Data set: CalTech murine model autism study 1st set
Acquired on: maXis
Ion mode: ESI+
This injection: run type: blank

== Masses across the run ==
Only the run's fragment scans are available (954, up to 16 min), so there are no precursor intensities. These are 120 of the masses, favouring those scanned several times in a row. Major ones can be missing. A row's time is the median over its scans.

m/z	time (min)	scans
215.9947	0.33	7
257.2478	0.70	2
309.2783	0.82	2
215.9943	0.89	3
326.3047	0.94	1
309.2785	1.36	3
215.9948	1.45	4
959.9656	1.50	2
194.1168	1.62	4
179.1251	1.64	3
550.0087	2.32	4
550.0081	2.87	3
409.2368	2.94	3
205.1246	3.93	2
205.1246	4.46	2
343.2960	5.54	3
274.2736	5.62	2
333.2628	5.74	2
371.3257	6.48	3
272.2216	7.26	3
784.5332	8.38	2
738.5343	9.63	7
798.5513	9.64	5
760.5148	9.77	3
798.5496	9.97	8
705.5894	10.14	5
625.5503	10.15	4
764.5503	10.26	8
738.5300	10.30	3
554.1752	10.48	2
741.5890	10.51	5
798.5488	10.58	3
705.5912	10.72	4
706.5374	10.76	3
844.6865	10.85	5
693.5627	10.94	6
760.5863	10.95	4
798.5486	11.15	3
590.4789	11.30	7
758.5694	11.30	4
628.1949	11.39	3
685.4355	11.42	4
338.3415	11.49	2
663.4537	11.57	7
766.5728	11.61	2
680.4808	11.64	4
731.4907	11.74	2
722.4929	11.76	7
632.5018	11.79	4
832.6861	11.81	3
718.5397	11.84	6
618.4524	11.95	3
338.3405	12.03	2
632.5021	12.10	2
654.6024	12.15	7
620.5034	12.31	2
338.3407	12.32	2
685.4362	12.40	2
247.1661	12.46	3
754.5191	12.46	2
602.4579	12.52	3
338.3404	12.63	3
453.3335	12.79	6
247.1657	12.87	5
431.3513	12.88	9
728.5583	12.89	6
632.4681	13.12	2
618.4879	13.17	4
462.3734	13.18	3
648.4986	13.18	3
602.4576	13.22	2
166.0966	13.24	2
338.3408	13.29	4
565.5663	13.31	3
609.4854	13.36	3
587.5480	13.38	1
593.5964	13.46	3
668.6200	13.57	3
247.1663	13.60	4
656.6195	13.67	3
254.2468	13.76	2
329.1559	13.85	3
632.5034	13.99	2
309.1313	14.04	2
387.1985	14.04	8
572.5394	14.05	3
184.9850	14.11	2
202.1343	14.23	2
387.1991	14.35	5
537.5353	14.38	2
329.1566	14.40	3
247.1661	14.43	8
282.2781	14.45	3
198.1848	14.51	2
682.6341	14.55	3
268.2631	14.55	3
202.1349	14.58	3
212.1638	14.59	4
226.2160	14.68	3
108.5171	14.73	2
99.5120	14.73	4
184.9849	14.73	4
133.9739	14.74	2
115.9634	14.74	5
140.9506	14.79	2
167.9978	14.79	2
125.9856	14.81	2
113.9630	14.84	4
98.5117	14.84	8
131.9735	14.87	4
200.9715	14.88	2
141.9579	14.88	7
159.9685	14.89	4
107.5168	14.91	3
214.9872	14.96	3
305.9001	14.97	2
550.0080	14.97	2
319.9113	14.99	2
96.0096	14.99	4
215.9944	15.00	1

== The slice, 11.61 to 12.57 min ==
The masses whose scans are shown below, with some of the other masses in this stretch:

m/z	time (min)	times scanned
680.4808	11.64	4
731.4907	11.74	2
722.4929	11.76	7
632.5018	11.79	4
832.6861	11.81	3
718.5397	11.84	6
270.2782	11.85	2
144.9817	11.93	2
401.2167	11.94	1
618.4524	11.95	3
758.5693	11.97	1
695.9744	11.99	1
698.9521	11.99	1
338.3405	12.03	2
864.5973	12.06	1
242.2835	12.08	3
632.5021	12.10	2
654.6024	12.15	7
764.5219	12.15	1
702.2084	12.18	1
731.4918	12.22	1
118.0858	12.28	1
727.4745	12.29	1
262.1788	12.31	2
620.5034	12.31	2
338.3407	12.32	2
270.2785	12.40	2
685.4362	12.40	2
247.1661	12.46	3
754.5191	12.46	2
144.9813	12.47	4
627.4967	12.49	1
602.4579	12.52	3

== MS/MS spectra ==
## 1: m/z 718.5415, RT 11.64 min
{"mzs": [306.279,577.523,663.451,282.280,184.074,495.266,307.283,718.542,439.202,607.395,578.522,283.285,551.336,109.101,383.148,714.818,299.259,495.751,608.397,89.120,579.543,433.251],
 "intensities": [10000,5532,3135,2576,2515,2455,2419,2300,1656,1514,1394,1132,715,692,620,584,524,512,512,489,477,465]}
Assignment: Ion formula probably C39H77NO8P+. This scan alone may not settle the call. (p = 0.77).
Fragment ions:
  109.101 C8H13+
  282.280 C18H36NO+
  306.279 C20H36NO+
  578.522 C33H73NO4P+
  718.542 C39H77NO8P+ precursor

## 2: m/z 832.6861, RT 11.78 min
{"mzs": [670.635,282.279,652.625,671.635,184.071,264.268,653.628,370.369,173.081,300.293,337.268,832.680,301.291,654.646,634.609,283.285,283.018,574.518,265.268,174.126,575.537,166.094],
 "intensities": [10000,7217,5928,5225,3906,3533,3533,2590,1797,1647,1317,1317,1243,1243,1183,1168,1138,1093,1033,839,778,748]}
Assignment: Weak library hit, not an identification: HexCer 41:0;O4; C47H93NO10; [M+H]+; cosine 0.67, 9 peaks. No confident formula. Losses from the precursor: C6H10O5 to 670.635, C6H12O6 to 652.625.

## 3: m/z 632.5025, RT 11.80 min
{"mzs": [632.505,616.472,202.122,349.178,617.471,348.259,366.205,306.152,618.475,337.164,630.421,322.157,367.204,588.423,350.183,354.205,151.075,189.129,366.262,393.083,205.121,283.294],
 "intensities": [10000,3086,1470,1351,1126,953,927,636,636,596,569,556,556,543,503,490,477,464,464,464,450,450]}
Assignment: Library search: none. Ranked ion formulas (unconfirmed): C35H71NO6P+ 0.22.

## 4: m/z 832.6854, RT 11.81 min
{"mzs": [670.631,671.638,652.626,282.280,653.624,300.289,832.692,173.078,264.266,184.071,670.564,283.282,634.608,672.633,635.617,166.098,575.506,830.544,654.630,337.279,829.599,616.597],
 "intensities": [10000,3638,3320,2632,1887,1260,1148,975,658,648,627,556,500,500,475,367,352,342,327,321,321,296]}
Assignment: C47H94NO10+; most likely C47H93NO10 as [M+H]+. No structure assigned. (p = 0.97).
Fragment ions:
  264.266 C18H34N+
  282.280 C18H36NO+
  300.289 C18H38NO2+
  634.608 C41H80NO3+
  652.626 C41H82NO4+
  653.624 C45H81O2+
  670.564 C39H76NO7+
  670.631 C41H84NO5+
  832.692 C47H94NO10+ precursor

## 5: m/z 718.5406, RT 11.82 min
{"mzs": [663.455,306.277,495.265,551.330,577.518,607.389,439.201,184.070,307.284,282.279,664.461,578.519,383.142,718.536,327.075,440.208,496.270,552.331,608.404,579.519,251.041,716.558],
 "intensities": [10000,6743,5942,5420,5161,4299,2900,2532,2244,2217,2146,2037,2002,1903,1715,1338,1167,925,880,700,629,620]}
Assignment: Ion formula C39H77NO8P+; adduct and structure open. This scan alone may not settle the call. Some main peaks are unassigned, so the spectrum may be mixed.

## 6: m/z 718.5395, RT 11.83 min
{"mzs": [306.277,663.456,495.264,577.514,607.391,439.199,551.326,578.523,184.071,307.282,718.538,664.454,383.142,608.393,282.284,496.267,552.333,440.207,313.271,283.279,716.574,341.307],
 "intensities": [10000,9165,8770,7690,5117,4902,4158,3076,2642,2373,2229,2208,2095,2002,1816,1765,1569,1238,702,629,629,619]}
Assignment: Ion formula C39H77NO8P+; adduct and structure open. This scan alone may not settle the call. Some main peaks are unassigned, so the spectrum may be mixed.

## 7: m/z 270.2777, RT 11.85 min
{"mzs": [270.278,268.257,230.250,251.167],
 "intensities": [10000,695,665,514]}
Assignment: Ion formula probably C17H36NO+. This scan alone may not settle the call.

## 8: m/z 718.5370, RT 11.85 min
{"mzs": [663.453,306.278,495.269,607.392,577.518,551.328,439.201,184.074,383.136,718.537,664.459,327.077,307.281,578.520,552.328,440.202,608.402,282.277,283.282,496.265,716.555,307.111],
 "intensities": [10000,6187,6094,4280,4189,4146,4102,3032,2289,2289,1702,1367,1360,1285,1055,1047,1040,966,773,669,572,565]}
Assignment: Ion formula C39H77NO8P+; adduct and structure open. This scan alone may not settle the call. Some main peaks are unassigned, so the spectrum may be mixed.

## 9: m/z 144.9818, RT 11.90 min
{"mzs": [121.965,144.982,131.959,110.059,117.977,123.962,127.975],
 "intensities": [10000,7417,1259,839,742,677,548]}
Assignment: Reads as inorganic or metal-containing ion. (p = 0.80)

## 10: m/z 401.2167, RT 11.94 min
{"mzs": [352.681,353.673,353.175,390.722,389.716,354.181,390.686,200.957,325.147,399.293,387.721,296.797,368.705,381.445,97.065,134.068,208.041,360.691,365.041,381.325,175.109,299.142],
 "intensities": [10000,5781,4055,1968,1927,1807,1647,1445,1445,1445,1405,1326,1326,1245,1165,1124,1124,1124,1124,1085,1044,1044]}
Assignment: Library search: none. No confident formula.

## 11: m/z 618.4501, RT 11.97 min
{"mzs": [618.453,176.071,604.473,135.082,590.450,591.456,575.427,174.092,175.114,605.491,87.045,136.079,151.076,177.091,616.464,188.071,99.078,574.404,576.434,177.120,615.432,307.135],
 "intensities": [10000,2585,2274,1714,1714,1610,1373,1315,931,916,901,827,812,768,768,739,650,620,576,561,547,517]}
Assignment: Ion formula probably C40H60NO4+. This scan alone may not settle the call.

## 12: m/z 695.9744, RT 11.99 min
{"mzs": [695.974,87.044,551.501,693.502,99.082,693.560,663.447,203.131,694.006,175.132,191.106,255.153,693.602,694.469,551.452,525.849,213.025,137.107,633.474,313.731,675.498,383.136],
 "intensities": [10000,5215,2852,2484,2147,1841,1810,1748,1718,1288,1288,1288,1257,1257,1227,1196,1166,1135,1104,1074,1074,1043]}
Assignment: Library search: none. No confident formula.

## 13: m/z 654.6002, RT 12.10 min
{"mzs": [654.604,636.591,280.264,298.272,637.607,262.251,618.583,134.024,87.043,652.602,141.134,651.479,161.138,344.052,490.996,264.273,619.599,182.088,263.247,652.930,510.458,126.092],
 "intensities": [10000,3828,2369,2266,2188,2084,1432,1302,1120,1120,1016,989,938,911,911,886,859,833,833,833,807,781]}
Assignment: Tentatively the lipid Cer 40:1;O4 (C40H79NO5, [M+H]+).

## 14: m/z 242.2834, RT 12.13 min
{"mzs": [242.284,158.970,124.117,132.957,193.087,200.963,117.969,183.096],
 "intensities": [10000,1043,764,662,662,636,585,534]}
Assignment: Ion formula probably C16H36N+.

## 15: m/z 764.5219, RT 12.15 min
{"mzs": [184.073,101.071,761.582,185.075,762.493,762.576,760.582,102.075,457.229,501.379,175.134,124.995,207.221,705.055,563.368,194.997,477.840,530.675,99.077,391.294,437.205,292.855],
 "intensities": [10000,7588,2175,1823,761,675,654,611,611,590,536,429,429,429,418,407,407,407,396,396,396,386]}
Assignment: Ion formula C43H75NO8P+; adduct and structure open.

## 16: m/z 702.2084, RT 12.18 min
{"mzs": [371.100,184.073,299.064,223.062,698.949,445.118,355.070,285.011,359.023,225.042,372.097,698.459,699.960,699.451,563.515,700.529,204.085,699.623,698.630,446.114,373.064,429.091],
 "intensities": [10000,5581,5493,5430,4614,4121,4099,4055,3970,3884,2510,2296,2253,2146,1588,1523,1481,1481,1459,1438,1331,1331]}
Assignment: Reads as siloxane background ion. This scan alone may not settle the call. (p = 0.92)

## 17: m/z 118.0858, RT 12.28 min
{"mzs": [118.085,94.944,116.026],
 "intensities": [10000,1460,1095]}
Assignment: Ion formula probably C5H12NO2+. This scan alone may not settle the call.

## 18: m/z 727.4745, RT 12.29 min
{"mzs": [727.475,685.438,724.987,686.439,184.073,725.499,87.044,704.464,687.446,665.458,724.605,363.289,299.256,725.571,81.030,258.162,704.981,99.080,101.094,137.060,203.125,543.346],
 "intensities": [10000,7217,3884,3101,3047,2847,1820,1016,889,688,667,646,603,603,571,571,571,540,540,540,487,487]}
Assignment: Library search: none. No confident formula.

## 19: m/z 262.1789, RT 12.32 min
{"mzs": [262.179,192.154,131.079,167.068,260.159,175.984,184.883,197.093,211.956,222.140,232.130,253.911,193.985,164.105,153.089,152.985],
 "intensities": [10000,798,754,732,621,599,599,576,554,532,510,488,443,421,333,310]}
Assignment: Ion formula probably C16H24NO2+. This scan alone may not settle the call.

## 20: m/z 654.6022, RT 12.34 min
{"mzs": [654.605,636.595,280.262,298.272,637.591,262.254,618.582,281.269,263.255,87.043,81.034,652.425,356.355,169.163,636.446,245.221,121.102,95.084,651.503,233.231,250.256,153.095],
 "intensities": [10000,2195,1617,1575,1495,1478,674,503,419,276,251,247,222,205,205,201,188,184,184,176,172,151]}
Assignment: C40H80NO5+; most likely C40H79NO5 as [M+H]+. No structure assigned. (p = 0.94). Likely class: Sphingolipids.
Fragment ions:
  81.034 C5H5O+
  87.043 C4H7O2+
  95.084 C7H11+
  121.102 C9H13+
  280.262 C18H34NO+
  298.272 C18H36NO2+
  618.582 C40H76NO3+ (2 H2O lost)
  636.595 C40H78NO4+ (H2O lost)
  654.605 C40H80NO5+ precursor

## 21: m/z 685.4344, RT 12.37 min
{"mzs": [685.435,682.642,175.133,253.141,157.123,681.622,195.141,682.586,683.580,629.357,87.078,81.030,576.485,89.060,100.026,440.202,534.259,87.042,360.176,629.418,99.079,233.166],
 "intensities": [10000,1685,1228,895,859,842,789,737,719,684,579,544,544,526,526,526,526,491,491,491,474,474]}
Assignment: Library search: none. No confident formula.

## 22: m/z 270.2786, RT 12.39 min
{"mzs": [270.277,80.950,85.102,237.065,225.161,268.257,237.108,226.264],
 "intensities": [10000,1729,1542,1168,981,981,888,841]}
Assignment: Ion formula probably C17H36NO+.

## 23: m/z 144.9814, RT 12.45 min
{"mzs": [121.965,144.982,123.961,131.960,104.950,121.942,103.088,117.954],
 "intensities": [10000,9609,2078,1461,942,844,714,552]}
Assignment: Reads as inorganic or metal-containing ion. (p = 0.80)

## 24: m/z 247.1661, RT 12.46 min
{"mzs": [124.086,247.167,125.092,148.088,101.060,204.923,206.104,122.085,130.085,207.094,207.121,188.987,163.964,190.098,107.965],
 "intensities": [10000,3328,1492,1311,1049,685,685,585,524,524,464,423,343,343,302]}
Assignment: Ion formula probably C12H19N6+. This scan alone may not settle the call. (p = 0.89).
Fragment ions:
  124.086 C6H10N3+
  247.167 C12H19N6+ precursor

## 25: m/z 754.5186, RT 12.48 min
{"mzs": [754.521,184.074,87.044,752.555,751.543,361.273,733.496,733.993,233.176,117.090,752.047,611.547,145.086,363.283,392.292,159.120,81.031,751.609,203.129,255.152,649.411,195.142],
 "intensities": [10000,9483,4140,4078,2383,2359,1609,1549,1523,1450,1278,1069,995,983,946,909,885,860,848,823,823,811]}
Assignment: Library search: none. No confident formula.

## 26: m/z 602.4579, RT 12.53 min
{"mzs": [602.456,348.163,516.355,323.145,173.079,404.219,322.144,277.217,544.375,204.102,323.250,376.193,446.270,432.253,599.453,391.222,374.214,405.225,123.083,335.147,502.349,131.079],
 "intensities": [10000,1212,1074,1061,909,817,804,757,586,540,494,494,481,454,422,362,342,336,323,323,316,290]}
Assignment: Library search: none. No confident formula.

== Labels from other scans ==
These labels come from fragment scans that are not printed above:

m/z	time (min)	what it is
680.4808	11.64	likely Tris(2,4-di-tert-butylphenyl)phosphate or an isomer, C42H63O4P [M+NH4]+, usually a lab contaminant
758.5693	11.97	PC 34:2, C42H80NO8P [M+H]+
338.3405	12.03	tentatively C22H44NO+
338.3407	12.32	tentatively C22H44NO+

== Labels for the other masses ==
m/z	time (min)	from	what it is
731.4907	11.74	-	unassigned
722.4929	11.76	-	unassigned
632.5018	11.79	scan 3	unassigned
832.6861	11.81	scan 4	probably C47H93NO10 [M+H]+
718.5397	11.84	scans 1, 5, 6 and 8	tentatively C39H77NO8P+
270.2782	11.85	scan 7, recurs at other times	tentatively C17H36NO+ (perhaps background, or a peak's tail)
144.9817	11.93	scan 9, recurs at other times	probably an inorganic or metal-containing ion (perhaps background, or a peak's tail)
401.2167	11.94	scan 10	unassigned
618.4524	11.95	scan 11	tentatively C40H60NO4+
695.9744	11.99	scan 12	unassigned
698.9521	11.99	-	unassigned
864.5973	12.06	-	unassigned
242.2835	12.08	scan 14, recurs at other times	tentatively C16H36N+ (perhaps background, or a peak's tail)
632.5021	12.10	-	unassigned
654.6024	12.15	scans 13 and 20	tentatively Cer 40:1;O4, C40H79NO5 [M+H]+
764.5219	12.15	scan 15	probably C43H75NO8P+
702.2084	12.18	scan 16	probably a siloxane background ion
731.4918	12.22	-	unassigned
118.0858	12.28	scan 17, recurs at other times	tentatively C5H12NO2+ (perhaps background, or a peak's tail)
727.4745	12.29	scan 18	unassigned
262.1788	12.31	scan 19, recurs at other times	tentatively C16H24NO2+ (perhaps background, or a peak's tail)
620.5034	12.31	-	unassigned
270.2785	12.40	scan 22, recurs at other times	tentatively C17H36NO+ (perhaps background, or a peak's tail)
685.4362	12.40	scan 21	unassigned
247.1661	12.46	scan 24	tentatively C12H19N6+
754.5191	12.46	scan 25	unassigned
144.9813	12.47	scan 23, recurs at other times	probably an inorganic or metal-containing ion (perhaps background, or a peak's tail)
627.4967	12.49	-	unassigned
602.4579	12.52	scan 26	unassigned